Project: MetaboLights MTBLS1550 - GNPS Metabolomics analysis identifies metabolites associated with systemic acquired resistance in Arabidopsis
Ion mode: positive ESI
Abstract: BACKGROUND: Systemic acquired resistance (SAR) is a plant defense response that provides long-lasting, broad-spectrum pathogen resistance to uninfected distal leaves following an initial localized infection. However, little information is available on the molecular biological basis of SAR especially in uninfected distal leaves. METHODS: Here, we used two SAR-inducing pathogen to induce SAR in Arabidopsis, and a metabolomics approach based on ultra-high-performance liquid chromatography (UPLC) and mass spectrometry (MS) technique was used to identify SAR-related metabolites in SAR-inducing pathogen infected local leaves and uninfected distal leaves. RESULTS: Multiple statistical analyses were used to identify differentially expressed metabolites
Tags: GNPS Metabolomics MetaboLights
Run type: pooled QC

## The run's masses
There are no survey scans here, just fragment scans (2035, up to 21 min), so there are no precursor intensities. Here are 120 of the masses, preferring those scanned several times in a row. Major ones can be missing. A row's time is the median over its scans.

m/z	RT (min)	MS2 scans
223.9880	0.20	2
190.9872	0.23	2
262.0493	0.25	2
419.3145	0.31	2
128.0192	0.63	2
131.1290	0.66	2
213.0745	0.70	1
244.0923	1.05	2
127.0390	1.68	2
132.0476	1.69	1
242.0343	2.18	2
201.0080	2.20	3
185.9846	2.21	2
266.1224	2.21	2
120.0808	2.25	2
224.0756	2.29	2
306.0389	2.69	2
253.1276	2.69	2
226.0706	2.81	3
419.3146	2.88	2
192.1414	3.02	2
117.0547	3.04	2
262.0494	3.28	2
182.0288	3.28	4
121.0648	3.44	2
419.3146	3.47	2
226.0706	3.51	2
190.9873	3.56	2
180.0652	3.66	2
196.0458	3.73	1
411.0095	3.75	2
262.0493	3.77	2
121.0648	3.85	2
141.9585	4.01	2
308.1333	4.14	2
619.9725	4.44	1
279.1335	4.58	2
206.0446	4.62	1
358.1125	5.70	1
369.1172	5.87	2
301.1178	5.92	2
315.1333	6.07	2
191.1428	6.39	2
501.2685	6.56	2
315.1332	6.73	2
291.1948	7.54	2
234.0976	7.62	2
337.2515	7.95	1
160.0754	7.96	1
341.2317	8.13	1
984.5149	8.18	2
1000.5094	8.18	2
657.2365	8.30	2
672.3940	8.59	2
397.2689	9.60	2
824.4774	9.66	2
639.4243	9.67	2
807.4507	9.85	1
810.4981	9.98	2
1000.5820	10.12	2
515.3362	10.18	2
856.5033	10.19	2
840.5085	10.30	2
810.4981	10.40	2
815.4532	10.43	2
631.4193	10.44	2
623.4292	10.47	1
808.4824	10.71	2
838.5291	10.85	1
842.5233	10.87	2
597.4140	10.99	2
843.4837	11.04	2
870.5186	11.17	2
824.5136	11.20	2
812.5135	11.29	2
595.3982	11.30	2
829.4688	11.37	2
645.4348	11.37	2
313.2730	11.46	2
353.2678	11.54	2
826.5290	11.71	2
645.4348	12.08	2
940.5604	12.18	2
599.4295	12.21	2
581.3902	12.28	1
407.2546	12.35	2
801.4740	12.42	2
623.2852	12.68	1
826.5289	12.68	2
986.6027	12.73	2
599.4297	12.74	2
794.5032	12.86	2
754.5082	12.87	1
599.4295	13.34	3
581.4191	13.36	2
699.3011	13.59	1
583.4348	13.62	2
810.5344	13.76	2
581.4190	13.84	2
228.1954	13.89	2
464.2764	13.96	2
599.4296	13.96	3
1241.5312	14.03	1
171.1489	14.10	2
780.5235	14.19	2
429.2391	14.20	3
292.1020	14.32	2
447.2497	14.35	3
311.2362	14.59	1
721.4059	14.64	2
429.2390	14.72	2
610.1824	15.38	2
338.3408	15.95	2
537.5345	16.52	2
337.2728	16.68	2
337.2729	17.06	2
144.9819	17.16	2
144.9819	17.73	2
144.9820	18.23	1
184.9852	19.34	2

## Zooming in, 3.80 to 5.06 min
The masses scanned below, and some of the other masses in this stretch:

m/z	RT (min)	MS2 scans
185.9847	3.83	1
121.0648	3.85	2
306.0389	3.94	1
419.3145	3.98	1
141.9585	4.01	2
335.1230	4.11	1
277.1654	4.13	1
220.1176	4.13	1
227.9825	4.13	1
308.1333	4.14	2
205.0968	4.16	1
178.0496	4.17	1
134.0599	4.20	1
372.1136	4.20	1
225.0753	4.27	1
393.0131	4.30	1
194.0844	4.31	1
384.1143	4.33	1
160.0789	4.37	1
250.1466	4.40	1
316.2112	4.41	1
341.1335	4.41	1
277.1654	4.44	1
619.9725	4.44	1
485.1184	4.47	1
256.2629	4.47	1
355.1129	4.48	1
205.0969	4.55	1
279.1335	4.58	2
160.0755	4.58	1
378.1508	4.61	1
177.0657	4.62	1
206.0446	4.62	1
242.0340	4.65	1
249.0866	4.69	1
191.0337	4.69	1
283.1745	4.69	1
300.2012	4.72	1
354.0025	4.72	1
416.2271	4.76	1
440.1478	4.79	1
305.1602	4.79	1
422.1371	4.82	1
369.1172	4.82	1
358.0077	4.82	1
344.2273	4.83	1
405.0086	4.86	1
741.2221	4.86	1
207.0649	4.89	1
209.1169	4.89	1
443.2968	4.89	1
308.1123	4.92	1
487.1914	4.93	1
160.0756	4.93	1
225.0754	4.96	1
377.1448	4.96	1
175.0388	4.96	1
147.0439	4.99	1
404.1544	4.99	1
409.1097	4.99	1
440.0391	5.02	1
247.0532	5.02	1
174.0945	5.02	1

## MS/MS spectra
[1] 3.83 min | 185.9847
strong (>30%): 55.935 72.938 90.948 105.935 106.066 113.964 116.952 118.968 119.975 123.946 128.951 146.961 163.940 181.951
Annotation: Reads as inorganic or metal-containing ion. Confidence 0.80.

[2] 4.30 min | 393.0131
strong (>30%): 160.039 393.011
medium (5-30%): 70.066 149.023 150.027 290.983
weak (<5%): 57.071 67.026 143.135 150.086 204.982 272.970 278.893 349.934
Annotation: Tentative formulas, best first: C14H9N4O8S+ 0.17.

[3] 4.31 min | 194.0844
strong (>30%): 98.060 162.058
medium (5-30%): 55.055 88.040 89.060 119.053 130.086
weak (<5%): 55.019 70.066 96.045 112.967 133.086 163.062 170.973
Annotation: Ion C7H16NO3S+, likely [M+H]+ of C7H15NO3S; structure open. Confidence 0.95.
Chance of each structure for C7H15NO3S [M+H]+: 0.15 COC(=O)NCCCC[S+](C)[O-] (in silico); 0.85 something else
Peak assignments: m/z 55.055 C4H7+; m/z 88.040 C3H6NO2+; m/z 89.060 C4H9O2+; m/z 98.060 C5H8NO+; m/z 119.053 C5H11OS+ (loss of C2H5NO2); m/z 130.086 C6H12NO2+ (loss of CH4OS); m/z 162.058 C6H12NO2S+ (loss of CH4O)

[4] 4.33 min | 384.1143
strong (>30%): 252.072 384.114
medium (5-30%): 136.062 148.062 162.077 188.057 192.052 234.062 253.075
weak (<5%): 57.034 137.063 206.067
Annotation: [M+H]+, C14H17N5O8, O=C(O)CC(Nc1ncnc2c1ncn2C1OC(CO)C(O)C1O)C(=O)O, S-N6-succinyladenosine [level 2]. Belongs to Purine nucleosides.
Peak assignments: m/z 57.034 C3H5O+; m/z 136.062 C5H6N5+ protonated adenine; m/z 384.114 C14H18N5O8+ precursor

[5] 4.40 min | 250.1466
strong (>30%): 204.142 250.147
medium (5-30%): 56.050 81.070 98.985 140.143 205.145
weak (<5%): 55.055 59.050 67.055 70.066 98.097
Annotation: Ion C11H24NO3S+, likely [M+H]+ of C11H23NO3S; structure open. Confidence 0.96. Likely class: Carboxylic acids and derivatives.
Chance of each structure for C11H23NO3S [M+H]+: 0.51 (9-amino-9-carboxynonyl)-methyl-oxidosulfanium, C[S+]([O-])CCCCCCCCC(N)C(=O)O; 0.03 N-hydroxyhexahomomethionine, CSCCCCCCCCC(NO)C(=O)O; 0.46 something else
Peak assignments: m/z 56.050 C3H6N+; m/z 67.055 C5H7+; m/z 81.070 C6H9+; m/z 140.143 C9H18N+; m/z 204.142 C10H22NOS+ (loss of CH2O2); m/z 250.147 C11H24NO3S+ precursor

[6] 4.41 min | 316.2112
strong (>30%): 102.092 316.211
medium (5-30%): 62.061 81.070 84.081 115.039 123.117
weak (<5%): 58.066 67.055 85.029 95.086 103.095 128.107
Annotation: Ion C16H30NO5+, likely [M+H]+ of C16H29NO5; structure open. Confidence 0.90. Likely class: Fatty Acyls.
Chance of each structure for C16H29NO5 [M+H]+: 0.11 COC(=O)CCC(=O)OCCN1C(C)(C)CC(O)CC1(C)C; 0.03 CC1(C)CC(OC(=O)CCCC(=O)O)CC(C)(C)N1CCO (in silico); 0.03 COC(=O)CCC(=O)OC1CC(C)(C)N(CCO)C(C)(C)C1 (in silico); 0.83 something else
Peak assignments: m/z 62.061 C2H8NO+; m/z 81.070 C6H9+; m/z 84.081 C5H10N+; m/z 85.029 C4H5O2+; m/z 102.092 C5H12NO+; m/z 115.039 C5H7O3+; m/z 123.117 C9H15+; m/z 316.211 C16H30NO5+ precursor

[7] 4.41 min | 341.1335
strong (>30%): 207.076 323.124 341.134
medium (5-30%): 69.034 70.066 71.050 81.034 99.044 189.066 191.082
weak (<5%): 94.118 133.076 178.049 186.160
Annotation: Ion C15H21N2O7+, likely [M+H]+ of C15H20N2O7; structure open. Confidence 0.96.
Peak assignments: m/z 69.034 C4H5O+; m/z 70.066 C4H8N+; m/z 71.050 C4H7O+; m/z 81.034 C5H5O+; m/z 99.044 C5H7O2+; m/z 133.076 C8H9N2+; m/z 178.049 C9H8NO3+; m/z 189.066 C10H9N2O2+; m/z 191.082 C10H11N2O2+; m/z 207.076 C10H11N2O3+; m/z 323.124 C15H19N2O6+ (loss of H2O); m/z 341.134 C15H21N2O7+ precursor

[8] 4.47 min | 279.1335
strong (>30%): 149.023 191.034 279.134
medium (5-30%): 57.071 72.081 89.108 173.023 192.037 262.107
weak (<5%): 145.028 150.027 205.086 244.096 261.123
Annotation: Ion C14H19N2O4+, likely [M+H]+ of C14H18N2O4; structure open. Confidence 0.80. Likely class: Cinnamic acids and derivatives.
Peak assignments: m/z 57.071 C4H9+; m/z 72.081 C4H10N+; m/z 89.108 C4H13N2+; m/z 149.023 C8H5O3+; m/z 191.034 C10H7O4+ (loss of C4H12N2); m/z 279.134 C14H19N2O4+ precursor

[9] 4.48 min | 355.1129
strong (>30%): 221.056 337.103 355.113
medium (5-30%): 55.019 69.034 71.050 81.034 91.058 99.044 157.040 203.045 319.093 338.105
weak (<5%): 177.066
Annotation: Ion C15H19N2O8+, likely [M+H]+ of C15H18N2O8; structure open. Confidence 0.95.
Peak assignments: m/z 55.019 C3H3O+; m/z 69.034 C4H5O+; m/z 71.050 C4H7O+; m/z 81.034 C5H5O+; m/z 99.044 C5H7O2+; m/z 157.040 C9H5N2O+; m/z 177.066 C9H9N2O2+; m/z 203.045 C10H7N2O3+; m/z 221.056 C10H9N2O4+; m/z 319.093 C15H15N2O6+ (loss of 2 H2O); m/z 337.103 C15H17N2O7+ (loss of H2O); m/z 355.113 C15H19N2O8+ precursor

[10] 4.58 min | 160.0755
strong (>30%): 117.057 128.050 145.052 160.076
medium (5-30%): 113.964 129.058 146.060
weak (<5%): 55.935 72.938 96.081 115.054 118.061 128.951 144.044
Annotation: The ion is C10H10NO+. Confidence 0.99.
Peak assignments: m/z 117.057 C8H7N+•; m/z 128.050 C9H6N+ (loss of CH4O); m/z 129.058 C9H7N+•; m/z 145.052 C9H7NO+•; m/z 146.060 C9H8NO+ (loss of CH2); m/z 160.076 C10H10NO+ precursor

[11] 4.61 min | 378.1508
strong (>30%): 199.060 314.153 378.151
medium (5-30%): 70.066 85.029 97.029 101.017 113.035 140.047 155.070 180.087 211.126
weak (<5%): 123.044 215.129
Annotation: Small ions: 155.070 C8H11O3+, 123.044 C7H7O2+, 113.035 C4H5N2O2+, 97.029 C5H5O2+, 85.029 C4H5O2+, 70.066 C4H8N+.

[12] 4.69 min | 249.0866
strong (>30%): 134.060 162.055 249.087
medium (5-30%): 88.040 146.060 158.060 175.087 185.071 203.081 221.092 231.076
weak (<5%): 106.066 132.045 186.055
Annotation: Ion C12H13N2O4+, likely [M+H]+ of C12H12N2O4; structure open. Confidence 0.83.
Peak assignments: m/z 88.040 C3H6NO2+; m/z 106.066 C7H8N+; m/z 132.045 C8H6NO+; m/z 134.060 C8H8NO+; m/z 146.060 C9H8NO+; m/z 158.060 C10H8NO+ (loss of C2H5NO3); m/z 162.055 C9H8NO2+ (loss of C3H5NO2); m/z 175.087 C10H11N2O+ (loss of C2H2O3); m/z 185.071 C11H9N2O+ (loss of CH2O2 + H2O); m/z 186.055 C11H8NO2+ (loss of CH5NO2); m/z 203.081 C11H11N2O2+ (loss of CH2O2); m/z 221.092 C11H13N2O3+ (loss of CO); m/z 231.076 C12H11N2O3+ (loss of H2O); m/z 249.087 C12H13N2O4+ precursor

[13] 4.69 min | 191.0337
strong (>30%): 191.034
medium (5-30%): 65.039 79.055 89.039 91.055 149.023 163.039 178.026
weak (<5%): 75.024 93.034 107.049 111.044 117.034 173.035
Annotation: The ion is C10H7O4+. Possibly formed in the source. Confidence 1.00.
Peak assignments: m/z 89.039 C7H5+; m/z 91.055 C7H7+ (loss of C3O4); m/z 93.034 C6H5O+ (loss of C4H2O3); m/z 107.049 C7H7O+ (loss of C3O3); m/z 117.034 C8H5O+ (loss of C2H2O3); m/z 149.023 C8H5O3+ (loss of C2H2O); m/z 163.039 C9H7O3+ (loss of CO); m/z 178.026 C9H6O4+•; m/z 191.034 C10H7O4+ precursor

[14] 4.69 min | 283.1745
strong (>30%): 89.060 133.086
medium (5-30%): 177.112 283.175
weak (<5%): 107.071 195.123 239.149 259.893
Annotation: Neutral formula C12H26O7 ([M+H]+); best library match Hexaethylene glycol, SMILES O(CCOCCOCCO)CCOCCOCCO. Class: Organic oxygen compounds > Organooxygen compounds.
Peak assignments: m/z 89.060 C4H9O2+ (*CCOCCO); m/z 133.086 C6H13O3+ (*CCOCCOCCO); m/z 177.112 C8H17O4+ (*CCOCCOCCOCCO); m/z 195.123 C8H19O5+ (*OCCOCCOCCOCCO); m/z 239.149 C10H23O6+ (loss of C2H4O); m/z 283.175 C12H27O7+ precursor

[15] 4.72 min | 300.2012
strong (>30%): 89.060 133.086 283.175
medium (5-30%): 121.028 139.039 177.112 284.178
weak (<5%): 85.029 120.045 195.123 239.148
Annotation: Appears at about the same time as scan 14, and together they fit one molecule, C12H26O7, as [M+H]+ there and [M+NH4]+ here. Best structure, with high confidence: Hexaethylene glycol, OCCOCCOCCOCCOCCOCCO (C12H26O7, [M+NH4]+). Confidence 0.93. Likely class: Organooxygen compounds.
Chance of each structure for C12H26O7 [M+NH4]+: 0.93 Hexaethylene glycol, OCCOCCOCCOCCOCCOCCO; 0.07 something else
Peak assignments: m/z 89.060 C4H9O2+ (*CCOCCO); m/z 121.028 C7H5O2+; m/z 133.086 C6H13O3+ (*CCOCCOCCO); m/z 139.039 C7H7O3+; m/z 195.123 C8H19O5+ (*OCCOCCOCCOCCO); m/z 283.175 C12H27O7+ (loss of NH3)

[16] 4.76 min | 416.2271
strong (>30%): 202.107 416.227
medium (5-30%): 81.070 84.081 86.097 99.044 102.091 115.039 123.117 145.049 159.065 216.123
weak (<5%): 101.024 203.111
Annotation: Ion C20H34NO8+, likely [M+H]+ of C20H33NO8; structure open. Confidence 0.92.
Peak assignments: m/z 81.070 C6H9+; m/z 84.081 C5H10N+; m/z 86.097 C5H12N+; m/z 99.044 C5H7O2+; m/z 101.024 C4H5O3+; m/z 102.091 C5H12NO+; m/z 115.039 C5H7O3+; m/z 123.117 C9H15+; m/z 145.049 C6H9O4+; m/z 159.065 C7H11O4+; m/z 202.107 C9H16NO4+; m/z 216.123 C10H18NO4+; m/z 416.227 C20H34NO8+ precursor

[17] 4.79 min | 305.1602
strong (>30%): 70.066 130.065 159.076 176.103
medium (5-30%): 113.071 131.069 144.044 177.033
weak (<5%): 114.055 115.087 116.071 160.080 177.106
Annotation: Formula C15H20N4O3 ([M+H]+), rings plus double bonds: 8. No structure assigned.
Peak assignments: m/z 70.066 C4H8N+; m/z 113.071 C5H9N2O+; m/z 115.087 C5H11N2O+; m/z 116.071 C5H10NO2+; m/z 130.065 C9H8N+; m/z 144.044 C9H6NO+; m/z 159.076 C6H11N2O3+; m/z 176.103 C6H14N3O3+

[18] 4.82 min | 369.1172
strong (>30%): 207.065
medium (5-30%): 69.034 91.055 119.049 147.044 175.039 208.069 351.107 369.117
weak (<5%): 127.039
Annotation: The ion is C17H21O9+. Confidence 1.00.
Chance of each structure for C17H22O10 [M+H-H2O]+: 0.06 COc1cc(C=CC(=O)OC2C(O)C(O)OC(CO)C2O)cc(OC)c1O; 0.05 Sinapoylhexoside, COc1cc(C=CC(=O)OC2OC(CO)C(O)C(O)C2O)cc(OC)c1O; 0.04 COc1cc(C=CC(=O)OCC2OC(O)C(O)C(O)C2O)cc(OC)c1O; 0.85 something else
Peak assignments: m/z 69.034 C4H5O+; m/z 91.055 C7H7+; m/z 119.049 C8H7O+; m/z 127.039 C6H7O3+; m/z 147.044 C9H7O2+; m/z 175.039 C10H7O3+; m/z 207.065 C11H11O4+; m/z 369.117 C17H21O9+ precursor

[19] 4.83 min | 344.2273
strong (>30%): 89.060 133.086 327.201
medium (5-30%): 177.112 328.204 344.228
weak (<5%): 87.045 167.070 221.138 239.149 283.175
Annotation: Best structure, with high confidence: heptaethylene glycol, OCCOCCOCCOCCOCCOCCOCCO (C14H30O8, [M+NH4]+). Confidence 0.95. Likely class: Organooxygen compounds.
Chance of each structure for C14H30O8 [M+NH4]+: 0.95 heptaethylene glycol, OCCOCCOCCOCCOCCOCCOCCO; 0.05 something else
Peak assignments: m/z 89.060 C4H9O2+ (*CCOCCO); m/z 133.086 C6H13O3+ (*CCOCCOCCO); m/z 177.112 C8H17O4+ (*CCOCCOCCOCCO); m/z 327.201 C14H31O8+ (loss of NH3); m/z 344.228 C14H34NO8+ precursor

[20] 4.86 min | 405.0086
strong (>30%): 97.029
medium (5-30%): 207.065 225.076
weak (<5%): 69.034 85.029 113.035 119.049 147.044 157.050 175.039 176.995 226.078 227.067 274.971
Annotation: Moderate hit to Uridine 5'-diphosphate, O=c1ccn(C2OC(COP(=O)(O)OP(=O)(O)O)C(O)C2O)c(=O)[nH]1; C9H14N2O12P2 as [M+H]+. The formula is firmer than the structure. (Nucleosides, nucleotides, and analogues / Pyrimidine nucleotides).
Peak assignments: m/z 69.034 C4H5O+; m/z 97.029 C5H5O2+; m/z 113.035 C4H5N2O2+; m/z 176.995 C5H6O5P+; m/z 274.971 C7H4N2O8P+

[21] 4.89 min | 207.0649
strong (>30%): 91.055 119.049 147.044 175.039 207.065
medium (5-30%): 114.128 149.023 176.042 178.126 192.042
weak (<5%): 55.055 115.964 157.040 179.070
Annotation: The ion is C11H11O4+. Confidence 1.00. Likely class: Cinnamic acids and derivatives. Possibly formed in the source.
Peak assignments: m/z 55.055 C4H7+; m/z 91.055 C7H7+; m/z 119.049 C8H7O+ (loss of C3H4O3); m/z 147.044 C9H7O2+ (loss of C2H4O2); m/z 149.023 C8H5O3+ (loss of C3H6O); m/z 175.039 C10H7O3+ (loss of CH4O); m/z 179.070 C10H11O3+ (loss of CO); m/z 192.042 C10H8O4+•; m/z 207.065 C11H11O4+ precursor

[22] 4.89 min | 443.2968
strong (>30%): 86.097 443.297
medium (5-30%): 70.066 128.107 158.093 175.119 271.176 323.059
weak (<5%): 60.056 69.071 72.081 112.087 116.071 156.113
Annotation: Ion C20H39N6O5+, likely [M+H]+ of C20H38N6O5; structure open. Confidence 0.98.
Peak assignments: m/z 70.066 C4H8N+; m/z 86.097 C5H12N+; m/z 116.071 C5H10NO2+; m/z 128.107 C7H14NO+; m/z 156.113 C7H14N3O+; m/z 158.093 C6H12N3O2+; m/z 175.119 C6H15N4O2+; m/z 443.297 C20H39N6O5+ precursor

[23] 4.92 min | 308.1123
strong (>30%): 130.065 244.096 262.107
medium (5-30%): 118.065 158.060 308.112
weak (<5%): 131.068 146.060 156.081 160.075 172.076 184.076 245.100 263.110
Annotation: The ion is C15H18NO6+. Confidence 1.00.
Peak assignments: m/z 118.065 C8H8N+; m/z 130.065 C9H8N+; m/z 158.060 C10H8NO+; m/z 172.076 C11H10NO+; m/z 244.096 C14H14NO3+ (loss of CH2O2 + H2O); m/z 262.107 C14H16NO4+ (loss of CH2O2); m/z 308.112 C15H18NO6+ precursor

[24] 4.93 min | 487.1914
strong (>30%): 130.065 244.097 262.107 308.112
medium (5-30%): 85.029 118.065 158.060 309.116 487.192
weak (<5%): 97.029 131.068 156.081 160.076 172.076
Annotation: Ion C21H31N2O11+, likely [M+NH4]+ of C21H27NO11; structure open. Confidence 0.99.
Peak assignments: m/z 85.029 C4H5O2+; m/z 118.065 C8H8N+; m/z 130.065 C9H8N+; m/z 158.060 C10H8NO+; m/z 172.076 C11H10NO+; m/z 244.097 C14H14NO3+; m/z 262.107 C14H16NO4+; m/z 308.112 C15H18NO6+; m/z 487.192 C21H31N2O11+ precursor

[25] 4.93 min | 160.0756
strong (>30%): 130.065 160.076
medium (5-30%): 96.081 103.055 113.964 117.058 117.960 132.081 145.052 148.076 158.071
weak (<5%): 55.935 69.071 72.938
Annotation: The ion is C10H10NO+. Confidence 1.00. Likely class: Indoles and derivatives.
Peak assignments: m/z 103.055 C8H7+ (loss of C2H3NO); m/z 117.058 C8H7N+•; m/z 130.065 C9H8N+ (loss of CH2O); m/z 132.081 C9H10N+ (loss of CO); m/z 145.052 C9H7NO+•; m/z 160.076 C10H10NO+ precursor

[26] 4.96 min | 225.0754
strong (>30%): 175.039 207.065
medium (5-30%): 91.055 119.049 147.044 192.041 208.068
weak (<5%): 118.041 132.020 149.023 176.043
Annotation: Sinapic acid, C11H12O5, [M+H]+, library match (level 2). SMILES COc1cc(C=CC(=O)O)cc(OC)c1O. (Phenylpropanoids and polyketides > Cinnamic acids and derivatives).
Peak assignments: m/z 91.055 C7H7+ benzyl/tropylium; m/z 119.049 C8H7O+; m/z 147.044 C9H7O2+ coumaroyl acylium; m/z 149.023 C8H5O3+ (loss of C3H8O2); m/z 175.039 C10H7O3+; m/z 192.041 C10H8O4+•; m/z 207.065 C11H11O4+ (loss of H2O)

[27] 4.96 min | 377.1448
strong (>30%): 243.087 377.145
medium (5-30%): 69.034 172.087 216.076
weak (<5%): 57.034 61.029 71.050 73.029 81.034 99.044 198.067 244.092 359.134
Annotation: Riboflavin, C17H20N4O6, [M+H]+, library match (level 2). SMILES Cc1cc2nc3c(=O)[nH]c(=O)nc-3n(CC(O)C(O)C(O)CO)c2cc1C. (Organoheterocyclic compounds > Pteridines and derivatives).
Peak assignments: m/z 57.034 C3H5O+; m/z 61.029 C2H5O2+; m/z 69.034 C4H5O+; m/z 71.050 C4H7O+; m/z 73.029 C3H5O2+; m/z 81.034 C5H5O+; m/z 99.044 C5H7O2+; m/z 172.087 C10H10N3+; m/z 198.067 C11H8N3O+; m/z 216.076 C11H10N3O2+; m/z 377.145 C17H21N4O6+ precursor

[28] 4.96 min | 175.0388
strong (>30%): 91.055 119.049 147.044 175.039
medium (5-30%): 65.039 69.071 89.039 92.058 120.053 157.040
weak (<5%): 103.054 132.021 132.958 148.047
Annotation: The ion is C10H7O3+. Possibly formed in the source. Confidence 1.00.
Peak assignments: m/z 89.039 C7H5+ (loss of C3H2O3); m/z 91.055 C7H7+ (loss of C3O3); m/z 119.049 C8H7O+ (loss of C2O2); m/z 147.044 C9H7O2+ (loss of CO); m/z 175.039 C10H7O3+ precursor

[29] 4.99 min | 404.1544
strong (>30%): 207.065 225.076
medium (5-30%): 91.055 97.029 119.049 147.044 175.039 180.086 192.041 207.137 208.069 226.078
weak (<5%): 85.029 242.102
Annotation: The ion is C17H26NO10+. Confidence 1.00. Likely class: Organooxygen compounds.
Peak assignments: m/z 85.029 C4H5O2+; m/z 91.055 C7H7+; m/z 97.029 C5H5O2+; m/z 119.049 C8H7O+; m/z 147.044 C9H7O2+; m/z 175.039 C10H7O3+; m/z 180.086 C6H14NO5+; m/z 207.065 C11H11O4+; m/z 225.076 C11H13O5+

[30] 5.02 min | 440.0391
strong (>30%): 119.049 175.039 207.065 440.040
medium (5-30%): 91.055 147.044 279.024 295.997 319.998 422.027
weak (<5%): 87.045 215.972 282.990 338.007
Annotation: The ion is best explained as C15H9F3N7O4S+.
Peak assignments: m/z 119.049 C8H7O+; m/z 422.027 C15H7F3N7O3S+ (loss of H2O); m/z 440.040 C15H9F3N7O4S+ precursor

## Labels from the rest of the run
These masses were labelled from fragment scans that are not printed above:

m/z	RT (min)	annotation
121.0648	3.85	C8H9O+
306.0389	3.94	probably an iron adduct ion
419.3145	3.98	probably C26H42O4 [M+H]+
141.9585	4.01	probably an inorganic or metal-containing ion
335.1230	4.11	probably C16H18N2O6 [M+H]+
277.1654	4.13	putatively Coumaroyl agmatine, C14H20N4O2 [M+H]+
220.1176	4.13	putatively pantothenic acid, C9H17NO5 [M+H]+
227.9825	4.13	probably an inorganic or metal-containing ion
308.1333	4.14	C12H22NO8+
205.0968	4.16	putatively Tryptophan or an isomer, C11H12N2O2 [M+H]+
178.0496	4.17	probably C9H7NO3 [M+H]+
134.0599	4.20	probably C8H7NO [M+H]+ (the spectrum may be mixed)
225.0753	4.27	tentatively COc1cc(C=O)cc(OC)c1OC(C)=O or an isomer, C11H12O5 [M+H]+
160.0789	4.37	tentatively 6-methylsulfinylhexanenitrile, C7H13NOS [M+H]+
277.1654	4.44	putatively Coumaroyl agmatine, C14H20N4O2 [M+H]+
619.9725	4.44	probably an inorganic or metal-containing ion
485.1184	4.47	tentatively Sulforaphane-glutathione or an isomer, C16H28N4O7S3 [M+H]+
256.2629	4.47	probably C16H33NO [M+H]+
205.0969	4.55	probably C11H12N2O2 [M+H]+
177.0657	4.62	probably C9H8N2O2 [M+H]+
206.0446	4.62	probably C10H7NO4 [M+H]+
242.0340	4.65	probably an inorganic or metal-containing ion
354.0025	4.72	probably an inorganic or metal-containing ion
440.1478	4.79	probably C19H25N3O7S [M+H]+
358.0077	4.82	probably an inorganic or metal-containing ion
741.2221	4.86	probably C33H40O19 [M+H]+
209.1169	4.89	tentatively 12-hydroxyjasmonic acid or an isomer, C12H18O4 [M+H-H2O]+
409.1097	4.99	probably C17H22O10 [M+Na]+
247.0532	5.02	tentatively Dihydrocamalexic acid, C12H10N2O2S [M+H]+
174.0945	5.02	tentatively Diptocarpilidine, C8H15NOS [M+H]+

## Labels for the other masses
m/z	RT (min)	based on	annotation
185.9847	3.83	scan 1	probably an inorganic or metal-containing ion
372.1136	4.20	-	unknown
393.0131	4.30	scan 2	unknown
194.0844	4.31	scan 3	probably C7H15NO3S [M+H]+
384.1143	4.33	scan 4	putatively S-N6-succinyladenosine, C14H17N5O8 [M+H]+
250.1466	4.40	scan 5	probably C11H23NO3S [M+H]+
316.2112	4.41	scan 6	probably C16H29NO5 [M+H]+
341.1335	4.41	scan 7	probably C15H20N2O7 [M+H]+
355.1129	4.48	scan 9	probably C15H18N2O8 [M+H]+
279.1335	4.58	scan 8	probably C14H18N2O4 [M+H]+
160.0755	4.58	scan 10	C10H10NO+
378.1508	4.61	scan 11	unknown
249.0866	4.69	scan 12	probably C12H12N2O4 [M+H]+
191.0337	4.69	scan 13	C10H7O4+
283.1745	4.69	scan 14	putatively Hexaethylene glycol, C12H26O7 [M+H]+, usually a lab contaminant
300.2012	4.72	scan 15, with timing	probably [M+NH4]+ of the molecule that gives 283.1745 (putatively Hexaethylene glycol), usually a lab contaminant
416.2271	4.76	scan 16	probably C20H33NO8 [M+H]+
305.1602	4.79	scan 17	probably C15H20N4O3 [M+H]+
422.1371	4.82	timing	probably [M+H-H2O]+ of the molecule that gives 440.1478 (C19H25N3O7S)
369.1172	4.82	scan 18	C17H21O9+
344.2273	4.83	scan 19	heptaethylene glycol, C14H30O8 [M+NH4]+, usually a lab contaminant
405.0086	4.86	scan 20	tentatively Uridine 5'-diphosphate or an isomer, C9H14N2O12P2 [M+H]+
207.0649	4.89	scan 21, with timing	probably [M+H-H2O]+ of the molecule that gives 225.0754 (putatively Sinapic acid)
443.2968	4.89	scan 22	probably C20H38N6O5 [M+H]+
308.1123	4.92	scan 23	C15H18NO6+
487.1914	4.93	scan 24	probably C21H27NO11 [M+NH4]+
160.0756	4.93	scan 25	C10H10NO+
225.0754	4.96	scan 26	putatively Sinapic acid, C11H12O5 [M+H]+
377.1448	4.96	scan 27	putatively Riboflavin, C17H20N4O6 [M+H]+
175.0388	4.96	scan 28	C10H7O3+
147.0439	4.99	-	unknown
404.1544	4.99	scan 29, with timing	probably [M+NH4]+ of the molecule that gives 409.1097 (C17H22O10)
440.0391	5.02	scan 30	C15H9F3N7O4S+

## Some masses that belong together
- At 4.69 min, 2 masses probably come from one molecule, putatively Hexaethylene glycol (C12H26O7), usually a lab contaminant: 283.1745 [M+H]+ and 300.2012 [M+NH4]+.
- At 4.79 min, 2 masses probably come from one molecule, C19H25N3O7S: 440.1478 [M+H]+ and 422.1371 [M+H-H2O]+.
- At 4.96 min, 2 masses probably come from one molecule, putatively Sinapic acid (C11H12O5): 225.0754 [M+H]+ and 207.0649 [M+H-H2O]+.
- At 4.99 min, 2 masses probably come from one molecule, C17H22O10: 409.1097 [M+Na]+ and 404.1544 [M+NH4]+.